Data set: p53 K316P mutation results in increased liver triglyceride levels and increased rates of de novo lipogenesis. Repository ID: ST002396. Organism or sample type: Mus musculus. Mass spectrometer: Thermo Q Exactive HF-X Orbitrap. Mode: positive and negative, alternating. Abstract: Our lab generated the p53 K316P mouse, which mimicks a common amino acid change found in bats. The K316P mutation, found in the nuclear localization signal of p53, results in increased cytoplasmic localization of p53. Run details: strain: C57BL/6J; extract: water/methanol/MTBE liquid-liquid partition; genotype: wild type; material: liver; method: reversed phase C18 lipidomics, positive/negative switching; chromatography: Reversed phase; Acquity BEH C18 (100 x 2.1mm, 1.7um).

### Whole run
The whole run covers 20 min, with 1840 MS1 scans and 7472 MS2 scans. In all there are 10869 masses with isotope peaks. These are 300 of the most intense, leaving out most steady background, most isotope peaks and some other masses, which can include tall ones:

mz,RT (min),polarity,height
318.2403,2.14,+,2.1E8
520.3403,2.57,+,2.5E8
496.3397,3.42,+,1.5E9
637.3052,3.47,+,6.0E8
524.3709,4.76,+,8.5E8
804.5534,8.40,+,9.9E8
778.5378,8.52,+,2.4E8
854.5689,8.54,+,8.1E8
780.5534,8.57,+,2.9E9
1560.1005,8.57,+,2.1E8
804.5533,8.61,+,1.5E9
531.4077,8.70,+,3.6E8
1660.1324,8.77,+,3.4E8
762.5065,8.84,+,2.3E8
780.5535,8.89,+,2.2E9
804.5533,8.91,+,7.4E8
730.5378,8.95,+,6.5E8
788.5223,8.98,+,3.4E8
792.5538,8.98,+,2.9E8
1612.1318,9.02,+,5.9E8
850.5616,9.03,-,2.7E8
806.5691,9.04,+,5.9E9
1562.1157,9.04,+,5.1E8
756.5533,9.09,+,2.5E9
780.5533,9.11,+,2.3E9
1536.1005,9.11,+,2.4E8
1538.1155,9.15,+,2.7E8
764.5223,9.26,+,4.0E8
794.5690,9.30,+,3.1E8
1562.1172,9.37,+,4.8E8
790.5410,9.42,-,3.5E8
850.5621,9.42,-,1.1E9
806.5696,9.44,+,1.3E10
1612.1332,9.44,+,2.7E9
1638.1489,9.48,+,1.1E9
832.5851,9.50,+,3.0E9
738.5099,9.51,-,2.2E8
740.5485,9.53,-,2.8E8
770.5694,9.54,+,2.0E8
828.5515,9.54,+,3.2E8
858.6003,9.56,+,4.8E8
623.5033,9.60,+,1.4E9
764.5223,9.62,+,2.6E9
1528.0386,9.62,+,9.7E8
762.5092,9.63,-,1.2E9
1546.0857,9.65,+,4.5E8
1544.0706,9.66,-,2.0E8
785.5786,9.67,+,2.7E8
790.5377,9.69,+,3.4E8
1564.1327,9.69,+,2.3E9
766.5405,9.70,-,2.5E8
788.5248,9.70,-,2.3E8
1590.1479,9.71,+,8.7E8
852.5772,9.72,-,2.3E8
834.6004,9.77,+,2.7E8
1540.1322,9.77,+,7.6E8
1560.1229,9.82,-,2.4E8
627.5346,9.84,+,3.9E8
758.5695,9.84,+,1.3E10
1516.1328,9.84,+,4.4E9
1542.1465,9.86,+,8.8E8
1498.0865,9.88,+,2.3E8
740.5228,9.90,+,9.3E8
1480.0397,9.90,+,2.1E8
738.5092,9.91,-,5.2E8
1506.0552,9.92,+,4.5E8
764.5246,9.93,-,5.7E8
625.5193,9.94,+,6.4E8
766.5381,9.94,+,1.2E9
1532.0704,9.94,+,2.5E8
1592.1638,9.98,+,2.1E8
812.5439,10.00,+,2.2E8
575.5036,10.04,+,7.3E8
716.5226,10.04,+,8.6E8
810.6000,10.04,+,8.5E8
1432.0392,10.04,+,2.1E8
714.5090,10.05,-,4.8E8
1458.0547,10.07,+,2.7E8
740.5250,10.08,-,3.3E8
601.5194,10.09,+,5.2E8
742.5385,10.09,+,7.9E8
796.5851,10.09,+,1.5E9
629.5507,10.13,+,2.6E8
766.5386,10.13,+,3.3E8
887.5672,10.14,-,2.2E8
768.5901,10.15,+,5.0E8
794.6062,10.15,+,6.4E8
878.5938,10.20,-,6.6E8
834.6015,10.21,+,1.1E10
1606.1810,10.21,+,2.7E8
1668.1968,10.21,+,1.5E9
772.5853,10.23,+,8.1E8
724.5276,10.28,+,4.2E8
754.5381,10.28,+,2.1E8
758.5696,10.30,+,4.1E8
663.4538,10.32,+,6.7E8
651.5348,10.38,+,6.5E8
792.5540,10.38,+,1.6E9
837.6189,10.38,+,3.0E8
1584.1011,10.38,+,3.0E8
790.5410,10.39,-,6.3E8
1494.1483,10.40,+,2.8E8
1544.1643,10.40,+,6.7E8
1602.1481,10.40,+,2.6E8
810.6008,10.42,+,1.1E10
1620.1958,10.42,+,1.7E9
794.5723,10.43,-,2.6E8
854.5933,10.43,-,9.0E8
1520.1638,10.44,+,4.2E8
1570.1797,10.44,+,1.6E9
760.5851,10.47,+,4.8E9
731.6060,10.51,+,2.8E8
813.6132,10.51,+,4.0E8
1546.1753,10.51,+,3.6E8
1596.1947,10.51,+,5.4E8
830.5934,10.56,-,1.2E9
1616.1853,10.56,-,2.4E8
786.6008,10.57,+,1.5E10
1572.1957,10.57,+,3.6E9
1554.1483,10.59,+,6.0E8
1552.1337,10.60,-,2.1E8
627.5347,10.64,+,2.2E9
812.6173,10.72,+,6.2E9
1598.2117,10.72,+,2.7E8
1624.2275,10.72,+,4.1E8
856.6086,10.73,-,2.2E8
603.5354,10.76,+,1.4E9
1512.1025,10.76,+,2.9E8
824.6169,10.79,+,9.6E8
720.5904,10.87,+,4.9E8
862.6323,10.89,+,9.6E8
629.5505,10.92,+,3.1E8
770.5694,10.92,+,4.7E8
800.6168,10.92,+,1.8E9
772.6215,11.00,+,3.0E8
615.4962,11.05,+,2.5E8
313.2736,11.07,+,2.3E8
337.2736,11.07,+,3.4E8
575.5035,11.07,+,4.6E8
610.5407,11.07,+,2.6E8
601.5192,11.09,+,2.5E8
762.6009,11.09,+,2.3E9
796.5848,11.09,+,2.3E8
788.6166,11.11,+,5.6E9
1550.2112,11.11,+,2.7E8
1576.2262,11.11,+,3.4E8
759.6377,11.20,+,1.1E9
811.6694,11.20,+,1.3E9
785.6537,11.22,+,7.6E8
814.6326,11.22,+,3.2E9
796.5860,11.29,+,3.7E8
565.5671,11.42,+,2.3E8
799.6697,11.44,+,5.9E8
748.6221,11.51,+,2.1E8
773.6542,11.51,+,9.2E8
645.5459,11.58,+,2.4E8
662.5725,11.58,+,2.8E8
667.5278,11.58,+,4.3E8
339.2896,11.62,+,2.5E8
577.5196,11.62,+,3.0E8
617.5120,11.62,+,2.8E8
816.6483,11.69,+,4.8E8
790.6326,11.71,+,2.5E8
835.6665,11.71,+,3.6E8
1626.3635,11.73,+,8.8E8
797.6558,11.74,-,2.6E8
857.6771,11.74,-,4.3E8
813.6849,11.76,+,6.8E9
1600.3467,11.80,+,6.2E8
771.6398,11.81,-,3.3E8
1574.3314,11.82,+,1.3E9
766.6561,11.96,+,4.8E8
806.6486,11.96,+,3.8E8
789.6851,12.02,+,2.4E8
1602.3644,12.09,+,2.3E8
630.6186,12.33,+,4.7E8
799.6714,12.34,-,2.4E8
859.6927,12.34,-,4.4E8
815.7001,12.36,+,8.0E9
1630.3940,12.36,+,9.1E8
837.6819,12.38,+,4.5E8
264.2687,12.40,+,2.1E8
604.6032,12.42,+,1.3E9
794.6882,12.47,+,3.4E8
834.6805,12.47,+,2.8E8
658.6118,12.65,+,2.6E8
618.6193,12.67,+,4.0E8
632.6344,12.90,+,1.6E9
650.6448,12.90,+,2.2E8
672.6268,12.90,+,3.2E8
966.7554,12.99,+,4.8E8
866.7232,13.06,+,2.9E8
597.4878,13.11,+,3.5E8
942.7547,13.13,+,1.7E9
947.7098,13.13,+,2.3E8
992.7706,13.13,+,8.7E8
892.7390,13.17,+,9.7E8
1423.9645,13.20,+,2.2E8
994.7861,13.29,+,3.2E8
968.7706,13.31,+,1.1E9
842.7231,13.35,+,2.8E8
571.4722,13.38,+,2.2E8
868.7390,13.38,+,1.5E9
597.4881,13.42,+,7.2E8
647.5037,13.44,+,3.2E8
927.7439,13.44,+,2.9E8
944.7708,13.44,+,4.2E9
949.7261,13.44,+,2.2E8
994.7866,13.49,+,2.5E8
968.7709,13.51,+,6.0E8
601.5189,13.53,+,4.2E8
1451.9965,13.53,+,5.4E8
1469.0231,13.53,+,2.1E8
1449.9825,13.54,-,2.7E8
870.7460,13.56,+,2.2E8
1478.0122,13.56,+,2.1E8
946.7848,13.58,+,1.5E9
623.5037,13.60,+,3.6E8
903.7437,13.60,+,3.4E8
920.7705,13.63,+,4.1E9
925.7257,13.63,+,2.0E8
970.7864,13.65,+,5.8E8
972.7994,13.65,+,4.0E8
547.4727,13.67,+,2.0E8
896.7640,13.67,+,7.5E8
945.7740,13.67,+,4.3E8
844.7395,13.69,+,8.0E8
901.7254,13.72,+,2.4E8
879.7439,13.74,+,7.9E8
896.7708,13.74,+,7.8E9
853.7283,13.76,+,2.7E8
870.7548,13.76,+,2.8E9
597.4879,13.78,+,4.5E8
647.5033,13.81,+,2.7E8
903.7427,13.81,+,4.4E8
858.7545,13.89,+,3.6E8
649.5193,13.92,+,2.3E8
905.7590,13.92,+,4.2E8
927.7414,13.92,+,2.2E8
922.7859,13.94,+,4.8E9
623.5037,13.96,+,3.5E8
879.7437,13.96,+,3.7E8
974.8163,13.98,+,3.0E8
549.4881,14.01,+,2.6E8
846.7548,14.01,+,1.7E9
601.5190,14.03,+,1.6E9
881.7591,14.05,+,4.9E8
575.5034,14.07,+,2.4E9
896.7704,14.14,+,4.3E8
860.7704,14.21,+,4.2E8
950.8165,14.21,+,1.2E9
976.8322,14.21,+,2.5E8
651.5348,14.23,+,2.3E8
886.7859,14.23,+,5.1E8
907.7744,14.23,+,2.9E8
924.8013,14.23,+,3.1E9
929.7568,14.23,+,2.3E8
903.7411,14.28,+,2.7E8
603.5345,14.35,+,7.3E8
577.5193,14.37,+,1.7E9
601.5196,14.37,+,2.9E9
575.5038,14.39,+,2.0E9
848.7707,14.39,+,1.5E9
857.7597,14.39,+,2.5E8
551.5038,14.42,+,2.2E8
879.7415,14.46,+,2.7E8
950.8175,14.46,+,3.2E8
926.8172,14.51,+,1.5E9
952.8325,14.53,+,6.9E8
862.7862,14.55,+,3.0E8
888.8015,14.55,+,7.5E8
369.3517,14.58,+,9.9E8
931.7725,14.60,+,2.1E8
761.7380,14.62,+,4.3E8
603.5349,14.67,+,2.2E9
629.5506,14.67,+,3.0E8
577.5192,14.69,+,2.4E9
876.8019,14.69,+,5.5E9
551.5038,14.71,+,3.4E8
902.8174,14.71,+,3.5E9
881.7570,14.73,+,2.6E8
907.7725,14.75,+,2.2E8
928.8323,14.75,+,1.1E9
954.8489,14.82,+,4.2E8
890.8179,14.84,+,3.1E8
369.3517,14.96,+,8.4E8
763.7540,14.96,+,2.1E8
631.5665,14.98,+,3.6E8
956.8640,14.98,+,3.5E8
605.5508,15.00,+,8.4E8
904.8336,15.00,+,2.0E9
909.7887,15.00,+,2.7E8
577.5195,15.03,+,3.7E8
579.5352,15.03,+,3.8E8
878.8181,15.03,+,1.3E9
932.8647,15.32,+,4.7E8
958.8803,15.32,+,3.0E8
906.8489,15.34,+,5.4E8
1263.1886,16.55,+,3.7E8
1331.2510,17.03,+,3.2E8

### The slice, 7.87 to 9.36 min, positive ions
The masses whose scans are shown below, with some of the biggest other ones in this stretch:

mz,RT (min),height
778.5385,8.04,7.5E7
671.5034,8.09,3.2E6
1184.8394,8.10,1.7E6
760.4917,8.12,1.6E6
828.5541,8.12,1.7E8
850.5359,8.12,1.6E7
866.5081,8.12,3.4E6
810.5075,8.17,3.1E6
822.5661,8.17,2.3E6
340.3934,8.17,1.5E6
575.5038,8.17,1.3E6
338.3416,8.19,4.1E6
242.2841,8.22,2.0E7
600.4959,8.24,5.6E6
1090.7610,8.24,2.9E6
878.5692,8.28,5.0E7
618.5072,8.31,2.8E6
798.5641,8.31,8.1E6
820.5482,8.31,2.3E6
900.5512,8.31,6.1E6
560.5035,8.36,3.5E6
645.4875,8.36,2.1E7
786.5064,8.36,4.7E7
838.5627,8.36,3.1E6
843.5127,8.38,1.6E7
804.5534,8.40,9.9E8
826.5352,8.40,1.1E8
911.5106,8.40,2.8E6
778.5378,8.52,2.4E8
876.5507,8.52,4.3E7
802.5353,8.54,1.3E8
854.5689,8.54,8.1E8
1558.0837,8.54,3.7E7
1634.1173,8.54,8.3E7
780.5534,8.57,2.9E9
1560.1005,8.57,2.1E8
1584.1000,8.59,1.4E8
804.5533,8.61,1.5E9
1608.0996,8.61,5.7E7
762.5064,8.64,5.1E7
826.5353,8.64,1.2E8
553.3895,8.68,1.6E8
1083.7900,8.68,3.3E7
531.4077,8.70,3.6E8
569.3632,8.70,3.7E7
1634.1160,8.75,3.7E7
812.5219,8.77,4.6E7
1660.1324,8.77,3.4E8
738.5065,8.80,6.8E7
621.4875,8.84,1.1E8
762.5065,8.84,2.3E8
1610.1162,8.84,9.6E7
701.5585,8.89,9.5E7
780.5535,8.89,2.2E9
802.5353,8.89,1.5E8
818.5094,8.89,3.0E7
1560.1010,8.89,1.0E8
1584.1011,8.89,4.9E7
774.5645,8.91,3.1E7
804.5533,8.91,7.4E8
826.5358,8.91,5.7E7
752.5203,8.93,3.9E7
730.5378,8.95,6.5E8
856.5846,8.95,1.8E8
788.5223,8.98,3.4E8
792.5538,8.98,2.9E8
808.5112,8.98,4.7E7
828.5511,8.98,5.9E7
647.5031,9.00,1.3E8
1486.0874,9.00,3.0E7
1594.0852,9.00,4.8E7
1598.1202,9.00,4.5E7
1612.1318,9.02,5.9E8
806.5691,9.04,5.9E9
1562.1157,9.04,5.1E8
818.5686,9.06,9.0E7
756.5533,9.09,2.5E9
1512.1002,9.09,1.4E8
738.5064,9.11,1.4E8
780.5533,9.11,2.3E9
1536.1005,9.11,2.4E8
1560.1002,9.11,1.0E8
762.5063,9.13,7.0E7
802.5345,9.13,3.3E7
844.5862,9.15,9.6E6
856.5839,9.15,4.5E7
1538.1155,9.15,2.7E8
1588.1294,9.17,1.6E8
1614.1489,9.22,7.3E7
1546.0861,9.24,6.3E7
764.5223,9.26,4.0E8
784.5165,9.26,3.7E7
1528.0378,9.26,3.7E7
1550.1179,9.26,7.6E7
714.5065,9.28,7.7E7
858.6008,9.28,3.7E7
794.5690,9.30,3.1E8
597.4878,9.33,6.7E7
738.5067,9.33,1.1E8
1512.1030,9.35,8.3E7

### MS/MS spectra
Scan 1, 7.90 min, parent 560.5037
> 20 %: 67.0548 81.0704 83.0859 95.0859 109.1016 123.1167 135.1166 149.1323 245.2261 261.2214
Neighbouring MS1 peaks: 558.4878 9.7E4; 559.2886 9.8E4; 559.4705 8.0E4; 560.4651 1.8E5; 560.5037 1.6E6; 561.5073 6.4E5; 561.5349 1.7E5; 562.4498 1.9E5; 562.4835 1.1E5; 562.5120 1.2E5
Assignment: The ion is C36H66NO3+. Estimated probability 0.94.
Assigned peaks: 261.2214: C18H29O+; 149.1323: C11H17+; 135.1166: C10H15+; 123.1167: C9H15+; 109.1016: C8H13+; 95.0859: C7H11+; 83.0859: C6H11+; 81.0704: C6H9+; 67.0548: C5H7+

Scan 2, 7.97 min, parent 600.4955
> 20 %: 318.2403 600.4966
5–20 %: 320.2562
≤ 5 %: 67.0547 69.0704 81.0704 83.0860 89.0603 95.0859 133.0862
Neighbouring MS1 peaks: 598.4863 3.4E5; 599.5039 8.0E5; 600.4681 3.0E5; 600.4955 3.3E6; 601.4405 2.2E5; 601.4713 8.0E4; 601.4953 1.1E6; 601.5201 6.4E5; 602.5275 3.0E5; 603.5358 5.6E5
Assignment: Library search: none. Ranked ion formulas (unconfirmed): C33H66N3O6+, score 0.09. Fragments with one fitting formula: 133.0862 C6H13O3+, 95.0859 C7H11+, 89.0603 C4H9O2+, 81.0704 C6H9+, 67.0547 C5H7+.

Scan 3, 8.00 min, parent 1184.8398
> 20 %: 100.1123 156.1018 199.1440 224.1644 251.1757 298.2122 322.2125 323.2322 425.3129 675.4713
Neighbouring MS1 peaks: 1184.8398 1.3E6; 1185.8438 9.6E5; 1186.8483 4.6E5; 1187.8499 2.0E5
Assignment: Tentatively CC=CCC(C)C=C1C(=O)NC(CC)C(=O)N(C)CC(=O)N(C)C(CC(C)C)C(=O)NC(C(C)C)C(=O)N(C)C(CC(C)C)C(=O)NC(C)C(=O)NC(C)C(=O)N(C)C(CC(C)C)C(=O)N(C)C(CC(C)C)C(=O)N(C)C(C(C)C)C(=O)N1C or a related isomer (C62H109N11O11, [M+H]+). Estimated probability 0.52.
Assigned peaks: 323.2322: C14H27N8O+; 298.2122: C13H26N6O2+•; 251.1757: C14H23N2O2+; 224.1644: C13H22NO2+; 199.1440: C10H19N2O2+; 156.1018: C8H14NO2+; 100.1123: C6H14N+
Chance of each structure: CC=CCC(C)C=C1C(=O)NC(CC)C(=O)N(C)CC(=O)N(C)C(CC(C)C)C(=O)NC(C(C)C)C(=O)N(C)C(CC(C)C)C(=O)NC(C)C(=O)NC(C)C(=O)N(C)C(CC(C)C)C(=O)N(C)C(CC(C)C)C(=O)N(C)C(C(C)C)C(=O)N1C as [M+H]+ 0.21; CC=CCC(C)C1CC(C)C2C(=O)N(C)C1C(=O)NC(CC)C(=O)N(C)CC(=O)N(C)C(CC(C)C)C(=O)NC(C(C)C)C(=O)N(C)C(CC(C)C)C(=O)NC(C)C(=O)NC(C)C(=O)N(C)C(CC(C)C)C(=O)N(C)C(CC(C)C)C(=O)N2C as [M+H]+ 0.05; Isocyclosporin A, CC=CCC(C)C1OC(=O)C(C(C)C)N(C)C(=O)C(CC(C)C)N(C)C(=O)C(CC(C)C)N(C)C(=O)C(C)NC(=O)C(C)NC(=O)C(CC(C)C)N(C)C(=O)C(C(C)C)NC(=O)C(CC(C)C)N(C)C(=O)CN(C)C(=O)C(CC)NC(=O)C1NC as [M+H-H2O]+ 0.03; none of these 0.71

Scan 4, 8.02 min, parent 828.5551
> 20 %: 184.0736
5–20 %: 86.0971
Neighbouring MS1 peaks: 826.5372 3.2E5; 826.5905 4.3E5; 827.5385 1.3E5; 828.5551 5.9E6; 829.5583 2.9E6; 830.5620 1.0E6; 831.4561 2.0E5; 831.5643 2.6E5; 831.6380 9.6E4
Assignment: Probably PC 40:9, C48H78NO8P, as [M+H]+. Estimated probability 0.88.
Assigned peaks: 184.0736: C5H15NO4P+; 86.0971: C5H12N+

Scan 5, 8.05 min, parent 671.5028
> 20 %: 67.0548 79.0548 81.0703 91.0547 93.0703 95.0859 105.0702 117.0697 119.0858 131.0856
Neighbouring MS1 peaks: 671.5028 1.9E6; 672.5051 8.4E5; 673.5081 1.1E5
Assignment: Tentative composition C45H67O4+.
Assigned peaks: 131.0856: C10H11+; 119.0858: C9H11+; 117.0697: C9H9+; 105.0702: C8H9+; 95.0859: C7H11+; 93.0703: C7H9+; 91.0547: C7H7+; 81.0703: C6H9+; 79.0548: C6H7+; 67.0548: C5H7+

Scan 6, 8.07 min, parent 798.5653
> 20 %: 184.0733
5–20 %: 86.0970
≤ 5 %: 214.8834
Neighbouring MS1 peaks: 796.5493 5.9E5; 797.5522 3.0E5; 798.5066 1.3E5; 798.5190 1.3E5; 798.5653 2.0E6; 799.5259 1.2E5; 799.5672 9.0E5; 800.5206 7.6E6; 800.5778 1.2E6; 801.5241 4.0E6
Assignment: Lipid PC 36:4;O (C44H80NO9P, [M+H]+); chains and positions are not fixed. Estimated probability 0.98.
Assigned peaks: 184.0733: C5H15NO4P+; 86.0970: C5H12N+

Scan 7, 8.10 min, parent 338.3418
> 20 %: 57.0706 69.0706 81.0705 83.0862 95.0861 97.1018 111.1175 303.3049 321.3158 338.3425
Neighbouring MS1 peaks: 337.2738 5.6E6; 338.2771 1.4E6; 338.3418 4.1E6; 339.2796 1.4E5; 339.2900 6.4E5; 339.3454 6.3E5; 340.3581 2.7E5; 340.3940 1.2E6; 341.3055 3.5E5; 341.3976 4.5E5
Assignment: Ion C22H44NO+, likely [M+H]+ of C22H43NO; structure open. Estimated probability 0.94.
Assigned peaks: 338.3425: C22H44NO+ (precursor); 321.3158: C22H41O+ (loss of NH3); 303.3049: C22H39+ (loss of H2O + NH3); 111.1175: C8H15+; 97.1018: C7H13+; 95.0861: C7H11+; 83.0862: C6H11+; 81.0705: C6H9+; 69.0706: C5H9+; 57.0706: C4H9+

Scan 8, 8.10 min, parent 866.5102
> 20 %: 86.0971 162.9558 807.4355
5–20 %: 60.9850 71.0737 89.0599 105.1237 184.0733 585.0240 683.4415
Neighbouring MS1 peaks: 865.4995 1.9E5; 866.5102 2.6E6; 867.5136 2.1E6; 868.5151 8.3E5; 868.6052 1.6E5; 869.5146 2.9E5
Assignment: Comes out with scan 4, and the two masses fit one molecule, C48H78NO8P, as [M+H]+ there and [M+K]+ here. Probably PC 40:9, C48H78NO8P, as [M+K]+. Another ion of the same compound would help confirm this. Estimated probability 0.78.
Assigned peaks: 162.9558: C2H5KO4P+; 86.0971: C5H12N+

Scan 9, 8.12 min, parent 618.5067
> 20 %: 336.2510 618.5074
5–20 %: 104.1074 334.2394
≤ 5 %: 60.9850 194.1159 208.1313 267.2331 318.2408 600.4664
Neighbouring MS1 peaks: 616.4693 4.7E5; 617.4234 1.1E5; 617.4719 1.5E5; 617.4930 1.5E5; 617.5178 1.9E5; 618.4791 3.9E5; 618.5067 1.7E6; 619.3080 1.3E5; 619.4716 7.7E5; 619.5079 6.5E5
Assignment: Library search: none. No formula scored well. Fragments with one fitting formula: 104.1074 C5H14NO+.

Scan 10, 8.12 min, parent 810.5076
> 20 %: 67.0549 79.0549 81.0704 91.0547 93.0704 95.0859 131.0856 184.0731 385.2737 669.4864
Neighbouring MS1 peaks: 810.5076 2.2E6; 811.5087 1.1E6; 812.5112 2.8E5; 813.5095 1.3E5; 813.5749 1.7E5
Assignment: The ion is C47H73NO8P+. Estimated probability 0.97. Likely class: Glycerophospholipids.
Assigned peaks: 184.0731: C5H15NO4P+; 131.0856: C10H11+; 95.0859: C7H11+; 93.0704: C7H9+; 91.0547: C7H7+; 81.0704: C6H9+; 79.0549: C6H7+; 67.0549: C5H7+

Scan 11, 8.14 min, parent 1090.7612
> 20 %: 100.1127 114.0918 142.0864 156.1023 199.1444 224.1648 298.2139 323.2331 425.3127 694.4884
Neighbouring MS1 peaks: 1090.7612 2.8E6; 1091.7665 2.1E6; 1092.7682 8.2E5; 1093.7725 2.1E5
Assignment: Ion C55H100N11O11+, likely [M+H]+ of C55H99N11O11; structure open. Estimated probability 0.78.
Assigned peaks: 323.2331: C18H31N2O3+; 298.2139: C15H28N3O3+; 224.1648: C13H22NO2+; 199.1444: C10H19N2O2+; 156.1023: C8H14NO2+; 142.0864: C7H12NO2+; 114.0918: C6H12NO+; 100.1127: C6H14N+
Chance of each structure for C55H99N11O11 [M+H]+: CCC1NC(=O)CN(C)C(=O)C(C(C)C)N(C)C(=O)C(CC(C)C)N(C)C(=O)C(CC(C)C)N(C)C(=O)C(C)NC(=O)C(C)NC(=O)C(CC(C)C)N(C)C(=O)C(C(C)C)NC(=O)C(CC(C)C)N(C)C(=O)CN(C)C1=O 0.17; none of these 0.83

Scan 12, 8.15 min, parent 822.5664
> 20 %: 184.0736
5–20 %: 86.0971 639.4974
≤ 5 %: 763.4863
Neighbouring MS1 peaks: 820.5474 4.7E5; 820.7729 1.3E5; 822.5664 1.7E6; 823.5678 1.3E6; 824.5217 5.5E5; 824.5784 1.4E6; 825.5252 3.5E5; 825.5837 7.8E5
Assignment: Ion C46H81NO9P+, likely [M+H]+ of C46H80NO9P; structure open. Estimated probability 0.89. Likely class: Glycerophospholipids.
Assigned peaks: 639.4974: C34H72O8P+; 184.0736: C5H15NO4P+; 86.0971: C5H12N+

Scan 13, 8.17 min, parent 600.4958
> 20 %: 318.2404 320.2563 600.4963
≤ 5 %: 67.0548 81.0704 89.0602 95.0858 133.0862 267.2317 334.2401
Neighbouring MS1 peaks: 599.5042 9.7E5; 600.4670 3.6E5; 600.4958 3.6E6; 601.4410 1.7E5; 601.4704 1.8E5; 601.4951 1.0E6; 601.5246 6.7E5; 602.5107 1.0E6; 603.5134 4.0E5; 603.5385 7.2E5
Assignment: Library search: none. No formula scored well. Fragments with one fitting formula: 133.0862 C6H13O3+, 95.0858 C7H11+, 89.0602 C4H9O2+, 81.0704 C6H9+, 67.0548 C5H7+.

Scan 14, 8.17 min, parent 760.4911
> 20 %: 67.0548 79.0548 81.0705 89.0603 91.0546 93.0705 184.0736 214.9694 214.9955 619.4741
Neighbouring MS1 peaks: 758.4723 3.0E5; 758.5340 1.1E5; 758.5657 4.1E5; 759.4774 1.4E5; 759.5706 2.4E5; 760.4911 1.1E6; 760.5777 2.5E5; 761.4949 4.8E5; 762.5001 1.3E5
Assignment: The ion is C43H71NO8P+. Estimated probability 0.97.
Assigned peaks: 619.4741: C41H63O4+; 214.9955: C4H8O8P+; 184.0736: C5H15NO4P+; 93.0705: C7H9+; 91.0546: C7H7+; 81.0705: C6H9+; 79.0548: C6H7+; 67.0548: C5H7+

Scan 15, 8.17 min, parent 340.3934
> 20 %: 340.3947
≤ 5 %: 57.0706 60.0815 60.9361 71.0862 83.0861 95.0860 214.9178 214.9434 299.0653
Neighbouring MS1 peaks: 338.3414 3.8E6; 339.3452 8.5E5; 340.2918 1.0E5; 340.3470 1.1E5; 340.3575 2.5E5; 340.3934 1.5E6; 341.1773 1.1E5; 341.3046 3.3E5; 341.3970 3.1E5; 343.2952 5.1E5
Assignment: The ion is C23H50N+. This scan alone may not settle the call.

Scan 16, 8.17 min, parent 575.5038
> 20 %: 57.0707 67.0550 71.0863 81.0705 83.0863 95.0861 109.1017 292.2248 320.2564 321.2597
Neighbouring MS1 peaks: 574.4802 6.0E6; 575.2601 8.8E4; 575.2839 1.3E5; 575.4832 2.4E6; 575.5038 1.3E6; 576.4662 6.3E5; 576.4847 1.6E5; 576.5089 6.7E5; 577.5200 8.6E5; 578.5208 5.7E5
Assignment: Tentative composition C37H67O4+. Estimated probability 0.54. The spectrum may be mixed.
Assigned peaks: 109.1017: C8H13+; 95.0861: C7H11+; 83.0863: C6H11+; 81.0705: C6H9+; 71.0863: C5H11+; 67.0550: C5H7+; 57.0707: C4H9+

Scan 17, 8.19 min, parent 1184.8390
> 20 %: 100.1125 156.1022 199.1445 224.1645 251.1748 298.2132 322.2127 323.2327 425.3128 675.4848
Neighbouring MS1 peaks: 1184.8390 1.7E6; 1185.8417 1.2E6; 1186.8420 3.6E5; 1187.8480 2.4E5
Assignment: Tentatively CC=CCC(C)C=C1C(=O)NC(CC)C(=O)N(C)CC(=O)N(C)C(CC(C)C)C(=O)NC(C(C)C)C(=O)N(C)C(CC(C)C)C(=O)NC(C)C(=O)NC(C)C(=O)N(C)C(CC(C)C)C(=O)N(C)C(CC(C)C)C(=O)N(C)C(C(C)C)C(=O)N1C or a related isomer (C62H109N11O11, [M+H]+). Estimated probability 0.52.
Assigned peaks: 323.2327: C16H29N5O2+•; 298.2132: C15H28N3O3+; 251.1748: C12H21N5O+•; 224.1645: C13H22NO2+; 199.1445: C10H19N2O2+; 156.1022: C8H14NO2+; 100.1125: C6H14N+
Chance of each structure: CC=CCC(C)C=C1C(=O)NC(CC)C(=O)N(C)CC(=O)N(C)C(CC(C)C)C(=O)NC(C(C)C)C(=O)N(C)C(CC(C)C)C(=O)NC(C)C(=O)NC(C)C(=O)N(C)C(CC(C)C)C(=O)N(C)C(CC(C)C)C(=O)N(C)C(C(C)C)C(=O)N1C as [M+H]+ 0.21; CC=CCC(C)C1CC(C)C2C(=O)N(C)C1C(=O)NC(CC)C(=O)N(C)CC(=O)N(C)C(CC(C)C)C(=O)NC(C(C)C)C(=O)N(C)C(CC(C)C)C(=O)NC(C)C(=O)NC(C)C(=O)N(C)C(CC(C)C)C(=O)N(C)C(CC(C)C)C(=O)N2C as [M+H]+ 0.05; Isocyclosporin A, CC=CCC(C)C1OC(=O)C(C(C)C)N(C)C(=O)C(CC(C)C)N(C)C(=O)C(CC(C)C)N(C)C(=O)C(C)NC(=O)C(C)NC(=O)C(CC(C)C)N(C)C(=O)C(C(C)C)NC(=O)C(CC(C)C)N(C)C(=O)CN(C)C(=O)C(CC)NC(=O)C1NC as [M+H-H2O]+ 0.03; none of these 0.71

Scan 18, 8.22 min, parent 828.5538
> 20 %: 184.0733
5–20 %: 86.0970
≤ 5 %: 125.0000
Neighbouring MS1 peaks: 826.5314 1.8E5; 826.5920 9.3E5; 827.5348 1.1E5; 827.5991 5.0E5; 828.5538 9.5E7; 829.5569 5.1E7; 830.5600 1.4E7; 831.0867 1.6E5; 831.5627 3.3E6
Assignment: phosphatidylcholine; PC 40:9; C48H78NO8P; [M+H]+.
Assigned peaks: 184.0733: C5H15NO4P+; 125.0000: C2H6O4P+; 86.0970: C5H12N+

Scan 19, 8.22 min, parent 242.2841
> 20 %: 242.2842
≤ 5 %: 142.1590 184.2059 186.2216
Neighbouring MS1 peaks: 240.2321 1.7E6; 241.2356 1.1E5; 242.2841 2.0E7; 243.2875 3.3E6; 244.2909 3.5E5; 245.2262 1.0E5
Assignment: [M]+ of C16H36N; probably Tetrabutylammonium, CCCC[N+](CCCC)(CCCC)CCCC or a near isomer. Estimated probability 0.88.
Assigned peaks: 242.2842: C16H36N+ (precursor); 186.2216: C12H28N+ (loss of C4H8); 184.2059: C12H26N+ (loss of C4H10); 142.1590: C9H20N+
Chance of each structure for C16H36N [M]+: Tetrabutylammonium, CCCC[N+](CCCC)(CCCC)CCCC 0.48; none of these 0.52

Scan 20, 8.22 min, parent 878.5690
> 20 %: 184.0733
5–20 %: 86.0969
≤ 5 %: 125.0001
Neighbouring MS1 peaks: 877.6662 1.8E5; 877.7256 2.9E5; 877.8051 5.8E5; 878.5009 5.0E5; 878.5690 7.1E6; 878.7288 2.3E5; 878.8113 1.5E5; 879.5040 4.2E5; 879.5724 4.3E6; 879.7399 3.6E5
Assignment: Probably PC 44:12, C52H80NO8P, as [M+H]+. Estimated probability 0.86.
Assigned peaks: 184.0733: C5H15NO4P+; 125.0001: C2H6O4P+; 86.0969: C5H12N+

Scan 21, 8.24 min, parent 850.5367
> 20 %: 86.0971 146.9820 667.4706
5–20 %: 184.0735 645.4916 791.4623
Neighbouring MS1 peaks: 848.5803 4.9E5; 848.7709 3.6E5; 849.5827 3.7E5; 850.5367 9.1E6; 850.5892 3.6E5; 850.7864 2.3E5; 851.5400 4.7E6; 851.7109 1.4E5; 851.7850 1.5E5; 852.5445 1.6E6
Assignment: This mass peaks at the same time as that of scan 4, and the two masses fit one molecule, C48H78NO8P, as [M+H]+ there and [M+Na]+ here. So this ion is probably C48H78NNaO8P+.
Assigned peaks: 791.4623: C45H69NaO8P+ (loss of C3H9N); 645.4916: C43H65O4+; 146.9820: C2H5NaO4P+; 86.0971: C5H12N+

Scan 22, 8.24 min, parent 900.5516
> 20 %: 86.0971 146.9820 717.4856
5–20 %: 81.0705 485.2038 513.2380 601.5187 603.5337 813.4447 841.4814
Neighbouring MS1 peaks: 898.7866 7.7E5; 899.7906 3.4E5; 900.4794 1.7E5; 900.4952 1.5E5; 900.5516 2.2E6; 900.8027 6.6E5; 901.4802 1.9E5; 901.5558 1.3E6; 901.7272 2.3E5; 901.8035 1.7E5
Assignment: Elutes with scan 20, and together they fit one molecule, C52H80NO8P, as [M+H]+ there and [M+Na]+ here. Probably PC 44:12, C52H80NO8P, as [M+Na]+. Estimated probability 0.73.
Assigned peaks: 841.4814: C49H71NaO8P+ (loss of C3H9N); 603.5337: C37H72NaO4+; 601.5187: C37H70NaO4+; 146.9820: C2H5NaO4P+; 86.0971: C5H12N+; 81.0705: C6H9+

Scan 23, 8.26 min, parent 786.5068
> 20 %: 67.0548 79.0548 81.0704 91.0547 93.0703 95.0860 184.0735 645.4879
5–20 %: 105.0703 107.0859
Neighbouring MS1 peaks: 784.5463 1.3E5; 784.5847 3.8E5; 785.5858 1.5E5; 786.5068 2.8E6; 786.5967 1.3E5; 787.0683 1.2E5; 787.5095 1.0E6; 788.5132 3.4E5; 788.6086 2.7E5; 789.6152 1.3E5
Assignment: The ion is C45H73NO8P+. Estimated probability 1.00. Likely class: Glycerophospholipids.
Assigned peaks: 184.0735: C5H15NO4P+; 107.0859: C8H11+; 105.0703: C8H9+; 95.0860: C7H11+; 93.0703: C7H9+; 91.0547: C7H7+; 81.0704: C6H9+; 79.0548: C6H7+; 67.0548: C5H7+

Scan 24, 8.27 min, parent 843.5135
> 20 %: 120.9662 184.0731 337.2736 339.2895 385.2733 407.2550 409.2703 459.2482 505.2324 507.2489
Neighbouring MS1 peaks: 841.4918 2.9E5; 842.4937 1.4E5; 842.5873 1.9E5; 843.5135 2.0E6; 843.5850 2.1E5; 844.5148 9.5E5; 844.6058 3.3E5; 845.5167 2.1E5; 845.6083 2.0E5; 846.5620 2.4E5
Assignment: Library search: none. No formula scored well.

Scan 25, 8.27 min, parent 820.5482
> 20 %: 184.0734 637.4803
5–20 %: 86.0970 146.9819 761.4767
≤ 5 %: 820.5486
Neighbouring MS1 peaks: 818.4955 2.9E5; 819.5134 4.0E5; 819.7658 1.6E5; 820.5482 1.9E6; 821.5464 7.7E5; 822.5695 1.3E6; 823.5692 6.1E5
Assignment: Elutes with scan 6, and together they fit one molecule, C44H80NO9P, as [M+H]+ there and [M+Na]+ here. Going by this scan only: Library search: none. No formula scored well. Losses from the precursor: C3H9N to 761.4767. Fragments with one fitting formula: 86.0970 C5H12N+.

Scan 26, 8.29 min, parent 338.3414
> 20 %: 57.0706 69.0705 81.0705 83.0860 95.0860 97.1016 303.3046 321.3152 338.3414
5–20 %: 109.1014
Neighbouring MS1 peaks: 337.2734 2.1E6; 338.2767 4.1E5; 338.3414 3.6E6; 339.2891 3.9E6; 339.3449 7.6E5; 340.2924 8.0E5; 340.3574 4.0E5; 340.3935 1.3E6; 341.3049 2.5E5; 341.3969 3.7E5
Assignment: Ion C22H44NO+, likely [M+H]+ of C22H43NO; structure open. Estimated probability 0.95.
Assigned peaks: 338.3414: C22H44NO+ (precursor); 321.3152: C22H41O+ (loss of NH3); 303.3046: C22H39+ (loss of H2O + NH3); 109.1014: C8H13+; 97.1016: C7H13+; 95.0860: C7H11+; 83.0860: C6H11+; 81.0705: C6H9+; 69.0705: C5H9+; 57.0706: C4H9+

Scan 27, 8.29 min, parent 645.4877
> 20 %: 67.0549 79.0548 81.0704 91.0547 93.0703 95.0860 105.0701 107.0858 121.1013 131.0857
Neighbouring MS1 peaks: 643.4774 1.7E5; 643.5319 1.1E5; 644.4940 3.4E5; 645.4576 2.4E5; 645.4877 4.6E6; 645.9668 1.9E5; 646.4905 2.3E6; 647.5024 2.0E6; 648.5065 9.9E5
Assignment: Tentative composition C41H66NaO4+. Another ion of the same compound would help confirm this. Estimated probability 0.89.
Assigned peaks: 131.0857: C10H11+; 121.1013: C9H13+; 107.0858: C8H11+; 105.0701: C8H9+; 95.0860: C7H11+; 93.0703: C7H9+; 91.0547: C7H7+; 81.0704: C6H9+; 79.0548: C6H7+; 67.0549: C5H7+

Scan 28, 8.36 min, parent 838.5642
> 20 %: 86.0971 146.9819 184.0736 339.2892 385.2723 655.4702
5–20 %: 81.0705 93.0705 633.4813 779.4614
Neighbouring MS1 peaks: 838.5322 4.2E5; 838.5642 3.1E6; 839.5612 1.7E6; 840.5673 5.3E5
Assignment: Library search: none. No formula scored well. Fragments with one fitting formula: 93.0705 C7H9+, 86.0971 C5H12N+, 81.0705 C6H9+.

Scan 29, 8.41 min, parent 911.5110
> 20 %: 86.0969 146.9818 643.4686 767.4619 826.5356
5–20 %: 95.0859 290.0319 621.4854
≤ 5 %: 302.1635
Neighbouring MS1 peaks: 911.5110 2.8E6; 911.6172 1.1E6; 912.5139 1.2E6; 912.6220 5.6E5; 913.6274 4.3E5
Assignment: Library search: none. No formula scored well. Fragments with one fitting formula: 95.0859 C7H11+, 86.0969 C5H12N+.

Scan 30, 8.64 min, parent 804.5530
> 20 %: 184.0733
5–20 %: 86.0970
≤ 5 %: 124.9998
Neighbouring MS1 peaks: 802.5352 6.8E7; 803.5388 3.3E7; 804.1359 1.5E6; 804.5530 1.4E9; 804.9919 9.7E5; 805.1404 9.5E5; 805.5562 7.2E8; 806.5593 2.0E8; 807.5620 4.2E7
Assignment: [M+H]+ of PC 38:7, C46H78NO8P (rule-based lipid annotation).
Assigned peaks: 184.0733: C5H15NO4P+; 124.9998: C2H6O4P+; 86.0970: C5H12N+

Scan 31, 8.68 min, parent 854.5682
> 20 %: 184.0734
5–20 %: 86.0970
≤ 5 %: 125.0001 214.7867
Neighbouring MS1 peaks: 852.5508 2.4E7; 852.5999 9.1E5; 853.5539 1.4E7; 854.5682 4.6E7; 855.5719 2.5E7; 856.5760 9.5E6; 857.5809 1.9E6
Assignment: Level 3: PC 42:10 | C50H80NO8P | [M+H]+.
Assigned peaks: 184.0734: C5H15NO4P+; 125.0001: C2H6O4P+; 86.0970: C5H12N+

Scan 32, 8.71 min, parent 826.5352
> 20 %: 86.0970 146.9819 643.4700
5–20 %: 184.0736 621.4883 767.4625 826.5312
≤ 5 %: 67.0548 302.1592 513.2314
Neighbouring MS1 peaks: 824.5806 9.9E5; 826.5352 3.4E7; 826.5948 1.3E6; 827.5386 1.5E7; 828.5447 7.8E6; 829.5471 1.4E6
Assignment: Comes out with scan 30, and together they fit one molecule, C46H78NO8P, as [M+H]+ there and [M+Na]+ here. That would make the ion C46H78NNaO8P+.
Assigned peaks: 826.5312: C46H78NNaO8P+ (precursor); 767.4625: C43H69NaO8P+ (loss of C3H9N); 146.9819: C2H5NaO4P+; 86.0970: C5H12N+; 67.0548: C5H7+

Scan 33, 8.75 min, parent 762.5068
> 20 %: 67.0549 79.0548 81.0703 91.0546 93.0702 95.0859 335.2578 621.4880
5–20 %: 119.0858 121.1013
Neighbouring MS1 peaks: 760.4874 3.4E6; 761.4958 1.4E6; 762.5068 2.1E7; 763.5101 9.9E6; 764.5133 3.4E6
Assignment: [M+H]+ of PE 38:7, C43H72NO8P (rule-based lipid annotation).
Assigned peaks: 121.1013: C9H13+; 119.0858: C9H11+; 95.0859: C7H11+; 93.0702: C7H9+; 91.0546: C7H7+; 81.0703: C6H9+; 79.0548: C6H7+; 67.0549: C5H7+

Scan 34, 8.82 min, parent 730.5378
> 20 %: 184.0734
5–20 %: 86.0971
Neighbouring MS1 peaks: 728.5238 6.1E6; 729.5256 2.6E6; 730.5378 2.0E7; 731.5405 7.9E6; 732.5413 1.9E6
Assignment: Level 3: PC 32:2 | C40H76NO8P | [M+H]+.
Assigned peaks: 184.0734: C5H15NO4P+; 86.0971: C5H12N+

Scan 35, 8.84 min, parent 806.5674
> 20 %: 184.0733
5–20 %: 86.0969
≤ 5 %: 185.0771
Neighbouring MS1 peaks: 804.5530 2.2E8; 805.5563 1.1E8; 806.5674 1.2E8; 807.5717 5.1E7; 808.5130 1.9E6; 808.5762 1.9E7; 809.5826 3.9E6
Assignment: Level 3: PC 38:6 | C46H80NO8P | [M+H]+. Only the total of carbons and double bonds is known.
Assigned peaks: 184.0733: C5H15NO4P+; 86.0969: C5H12N+

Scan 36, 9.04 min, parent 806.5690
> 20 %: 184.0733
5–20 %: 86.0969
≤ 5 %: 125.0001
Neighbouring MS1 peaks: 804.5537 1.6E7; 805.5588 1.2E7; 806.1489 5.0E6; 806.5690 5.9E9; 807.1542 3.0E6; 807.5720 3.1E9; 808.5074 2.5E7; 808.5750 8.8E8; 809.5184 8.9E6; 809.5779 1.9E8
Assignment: Fragments are those of a phosphatidylcholine. Mass fits PC 38:6, C46H80NO8P, as [M+H]+.
Assigned peaks: 184.0733: C5H15NO4P+; 125.0001: C2H6O4P+; 86.0969: C5H12N+

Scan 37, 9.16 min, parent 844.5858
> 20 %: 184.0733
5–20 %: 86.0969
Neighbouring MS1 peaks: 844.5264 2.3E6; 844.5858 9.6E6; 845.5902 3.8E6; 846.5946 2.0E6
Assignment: Tentative composition C49H83NO8P+. Estimated probability 0.83. Likely class: Glycerophospholipids.
Assigned peaks: 184.0733: C5H15NO4P+; 86.0969: C5H12N+

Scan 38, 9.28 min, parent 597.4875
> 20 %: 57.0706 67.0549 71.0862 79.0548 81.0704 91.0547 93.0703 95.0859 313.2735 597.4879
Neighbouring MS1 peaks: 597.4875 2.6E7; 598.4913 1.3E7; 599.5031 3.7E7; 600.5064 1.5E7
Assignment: The ion is C37H66NaO4+. Another ion of the same compound would help confirm this. Estimated probability 0.96.
Assigned peaks: 597.4879: C37H66NaO4+ (precursor); 95.0859: C7H11+; 93.0703: C7H9+; 91.0547: C7H7+; 81.0704: C6H9+; 79.0548: C6H7+; 71.0862: C5H11+; 67.0549: C5H7+; 57.0706: C4H9+

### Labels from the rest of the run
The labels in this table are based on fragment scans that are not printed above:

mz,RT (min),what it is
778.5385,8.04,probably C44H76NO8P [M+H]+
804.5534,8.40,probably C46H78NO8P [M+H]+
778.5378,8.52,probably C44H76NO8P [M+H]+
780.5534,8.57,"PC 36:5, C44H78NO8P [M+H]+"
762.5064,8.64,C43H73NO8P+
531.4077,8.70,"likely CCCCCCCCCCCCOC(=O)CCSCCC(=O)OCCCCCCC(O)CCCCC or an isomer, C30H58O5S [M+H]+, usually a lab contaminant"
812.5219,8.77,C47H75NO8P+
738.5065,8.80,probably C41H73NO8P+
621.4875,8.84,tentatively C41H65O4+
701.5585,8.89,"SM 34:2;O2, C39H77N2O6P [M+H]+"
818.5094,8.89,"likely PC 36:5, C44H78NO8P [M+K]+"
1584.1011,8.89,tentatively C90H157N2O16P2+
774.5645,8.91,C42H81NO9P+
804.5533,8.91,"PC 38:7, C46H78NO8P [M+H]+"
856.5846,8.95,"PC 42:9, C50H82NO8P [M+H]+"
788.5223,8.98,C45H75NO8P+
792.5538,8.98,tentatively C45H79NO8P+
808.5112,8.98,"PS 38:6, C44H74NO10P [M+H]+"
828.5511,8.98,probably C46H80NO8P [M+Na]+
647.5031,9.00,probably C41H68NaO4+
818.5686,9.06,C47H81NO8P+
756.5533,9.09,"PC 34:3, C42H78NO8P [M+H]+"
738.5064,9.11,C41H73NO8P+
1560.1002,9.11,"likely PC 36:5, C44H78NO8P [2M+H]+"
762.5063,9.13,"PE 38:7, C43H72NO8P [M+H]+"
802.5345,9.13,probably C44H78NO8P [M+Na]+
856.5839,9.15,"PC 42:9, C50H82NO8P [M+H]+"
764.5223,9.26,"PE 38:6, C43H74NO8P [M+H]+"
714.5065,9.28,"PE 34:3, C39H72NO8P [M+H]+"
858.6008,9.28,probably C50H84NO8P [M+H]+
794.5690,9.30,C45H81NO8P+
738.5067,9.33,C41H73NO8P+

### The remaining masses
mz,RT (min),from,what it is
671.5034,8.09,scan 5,tentatively C45H67O4+
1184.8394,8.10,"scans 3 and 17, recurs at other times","tentatively CC=CCC(C)C=C1C(=O)NC(CC)C(=O)N(C)CC(=O)N(C)C(CC(C)C)C(=O)NC(C(C)C)C(=O)N(C)C(CC(C)C)C(=O)NC(C)C(=O)NC(C)C(=O)N(C)C(CC(C)C)C(=O)N(C)C(CC(C)C)C(=O)N(C)C(C(C)C)C(=O)N1C or an isomer, C62H109N11O11 [M+H]+ (perhaps background, or a peak's tail)"
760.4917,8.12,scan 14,C43H71NO8P+
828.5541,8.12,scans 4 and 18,"likely PC 40:9, C48H78NO8P [M+H]+"
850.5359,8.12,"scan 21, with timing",probably [M+Na]+ of the molecule that gives 828.5541 (likely PC 40:9)
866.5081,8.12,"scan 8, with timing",probably [M+K]+ of the molecule that gives 828.5541 (likely PC 40:9)
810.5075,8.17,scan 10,C47H73NO8P+
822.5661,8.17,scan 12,probably C46H80NO9P [M+H]+
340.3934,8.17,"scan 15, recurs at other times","probably C23H50N+ (perhaps background, or a peak's tail)"
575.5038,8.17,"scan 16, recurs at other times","tentatively C37H67O4+ (the spectrum may be mixed) (perhaps background, or a peak's tail)"
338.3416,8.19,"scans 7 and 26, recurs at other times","probably C22H43NO [M+H]+ (perhaps background, or a peak's tail)"
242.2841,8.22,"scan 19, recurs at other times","likely Tetrabutylammonium or an isomer, C16H36N [M]+, usually a lab contaminant (perhaps background, or a peak's tail)"
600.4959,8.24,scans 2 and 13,unknown
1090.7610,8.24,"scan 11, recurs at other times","probably C55H99N11O11 [M+H]+ (perhaps background, or a peak's tail)"
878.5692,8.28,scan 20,"likely PC 44:12, C52H80NO8P [M+H]+"
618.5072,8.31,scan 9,unknown
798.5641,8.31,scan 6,"PC 36:4;O, C44H80NO9P [M+H]+"
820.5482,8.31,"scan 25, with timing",probably [M+Na]+ of the molecule that gives 798.5641 (PC 36:4;O)
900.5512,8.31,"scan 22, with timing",probably [M+Na]+ of the molecule that gives 878.5692 (likely PC 44:12)
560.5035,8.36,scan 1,C36H66NO3+
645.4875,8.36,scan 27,tentatively C41H66NaO4+
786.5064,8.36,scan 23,C45H73NO8P+
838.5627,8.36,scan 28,unknown
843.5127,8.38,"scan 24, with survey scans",probably an isotope peak of 842.5090
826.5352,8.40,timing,probably [M+Na]+ of the molecule that gives 804.5534 (C46H78NO8P)
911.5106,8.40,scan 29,unknown
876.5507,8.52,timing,probably [M+Na]+ of the molecule that gives 854.5689 (PC 42:10)
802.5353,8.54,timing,probably [M+Na]+ of the molecule that gives 780.5534 (PC 36:5)
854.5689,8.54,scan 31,"PC 42:10, C50H80NO8P [M+H]+"
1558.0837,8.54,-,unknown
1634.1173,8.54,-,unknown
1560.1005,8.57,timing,probably [2M+H]+ of the molecule that gives 780.5534 (PC 36:5)
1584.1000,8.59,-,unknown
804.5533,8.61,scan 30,"PC 38:7, C46H78NO8P [M+H]+"
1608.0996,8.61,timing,probably [2M+H]+ of the molecule that gives 804.5533 (PC 38:7)
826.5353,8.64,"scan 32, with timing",probably [M+Na]+ of the molecule that gives 804.5533 (PC 38:7)
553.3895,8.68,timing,"probably [M+Na]+ of the molecule that gives 531.4077 (likely CCCCCCCCCCCCOC(=O)CCSCCC(=O)OCCCCCCC(O)CCCCC or an isomer), usually a lab contaminant"
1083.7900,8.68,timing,"probably [2M+Na]+ of the molecule that gives 531.4077 (likely CCCCCCCCCCCCOC(=O)CCSCCC(=O)OCCCCCCC(O)CCCCC or an isomer), usually a lab contaminant"
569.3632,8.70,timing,"probably [M+K]+ of the molecule that gives 531.4077 (likely CCCCCCCCCCCCOC(=O)CCSCCC(=O)OCCCCCCC(O)CCCCC or an isomer), usually a lab contaminant"
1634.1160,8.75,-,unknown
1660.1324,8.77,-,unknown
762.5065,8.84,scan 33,"PE 38:7, C43H72NO8P [M+H]+"
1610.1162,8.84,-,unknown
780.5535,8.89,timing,probably [M+H]+ of the molecule that gives 818.5094 (likely PC 36:5)
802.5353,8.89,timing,probably [M+Na]+ of the molecule that gives 818.5094 (likely PC 36:5)
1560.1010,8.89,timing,probably [2M+H]+ of the molecule that gives 818.5094 (likely PC 36:5)
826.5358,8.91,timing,probably [M+Na]+ of the molecule that gives 804.5533 (PC 38:7)
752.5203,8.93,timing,probably [M+Na]+ of the molecule that gives 730.5378 (PC 32:2)
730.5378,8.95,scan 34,"PC 32:2, C40H76NO8P [M+H]+"
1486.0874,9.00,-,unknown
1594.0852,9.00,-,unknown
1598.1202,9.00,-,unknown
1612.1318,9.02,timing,probably [2M+H]+ of the molecule that gives 806.5691 (PC 38:6)
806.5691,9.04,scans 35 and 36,"PC 38:6, C46H80NO8P [M+H]+"
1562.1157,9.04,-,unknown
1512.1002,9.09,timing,probably [2M+H]+ of the molecule that gives 756.5533 (PC 34:3)
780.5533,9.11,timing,probably [M+H]+ of the molecule that gives 1560.1002 (likely PC 36:5)
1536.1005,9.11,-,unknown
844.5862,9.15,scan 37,tentatively C49H83NO8P+
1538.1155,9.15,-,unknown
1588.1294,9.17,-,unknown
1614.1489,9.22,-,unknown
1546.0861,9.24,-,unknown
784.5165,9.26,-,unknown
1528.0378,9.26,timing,probably [2M+H]+ of the molecule that gives 764.5223 (PE 38:6)
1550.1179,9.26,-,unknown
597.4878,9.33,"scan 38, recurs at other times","probably C37H66NaO4+ (perhaps background, or a peak's tail)"
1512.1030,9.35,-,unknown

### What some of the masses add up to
- At 8.12 min, 3 masses probably come from one molecule, likely PC 40:9 (C48H78NO8P): 828.5541 [M+H]+, 850.5359 [M+Na]+ and 866.5081 [M+K]+.
- At 8.28 min, 2 masses probably come from one molecule, likely PC 44:12 (C52H80NO8P): 878.5692 [M+H]+ and 900.5512 [M+Na]+.
- At 8.31 min, 2 masses probably come from one molecule, PC 36:4;O (C44H80NO9P): 798.5641 [M+H]+ and 820.5482 [M+Na]+.
- At 8.40 min, 2 masses probably come from one molecule, C46H78NO8P: 804.5534 [M+H]+ and 826.5352 [M+Na]+.
- At 8.54 min, 2 masses probably come from one molecule, PC 42:10 (C50H80NO8P): 854.5689 [M+H]+ and 876.5507 [M+Na]+.
- At 8.57 min, 3 masses probably come from one molecule, PC 36:5 (C44H78NO8P): 780.5534 [M+H]+, 802.5353 [M+Na]+ and 1560.1005 [2M+H]+.
- At 8.61 min, 3 masses probably come from one molecule, PC 38:7 (C46H78NO8P): 804.5533 [M+H]+, 826.5353 [M+Na]+ and 1608.0996 [2M+H]+.
- At 8.70 min, 4 masses probably come from one molecule, likely CCCCCCCCCCCCOC(=O)CCSCCC(=O)OCCCCCCC(O)CCCCC or an isomer (C30H58O5S), usually a lab contaminant: 531.4077 [M+H]+, 553.3895 [M+Na]+, 569.3632 [M+K]+ and 1083.7900 [2M+Na]+.
- At 8.89 min, 4 masses probably come from one molecule, likely PC 36:5 (C44H78NO8P): 818.5094 [M+K]+, 780.5535 [M+H]+, 802.5353 [M+Na]+ and 1560.1010 [2M+H]+.
- At 8.91 min, 2 masses probably come from one molecule, PC 38:7 (C46H78NO8P): 804.5533 [M+H]+ and 826.5358 [M+Na]+.
- At 8.95 min, 2 masses probably come from one molecule, PC 32:2 (C40H76NO8P): 730.5378 [M+H]+ and 752.5203 [M+Na]+.
- At 9.04 min, 2 masses probably come from one molecule, PC 38:6 (C46H80NO8P): 806.5691 [M+H]+ and 1612.1318 [2M+H]+.
- At 9.09 min, 2 masses probably come from one molecule, PC 34:3 (C42H78NO8P): 756.5533 [M+H]+ and 1512.1002 [2M+H]+.
- At 9.11 min, 2 masses probably come from one molecule, likely PC 36:5 (C44H78NO8P): 1560.1002 [2M+H]+ and 780.5533 [M+H]+.
- At 9.26 min, 2 masses probably come from one molecule, PE 38:6 (C43H74NO8P): 764.5223 [M+H]+ and 1528.0378 [2M+H]+.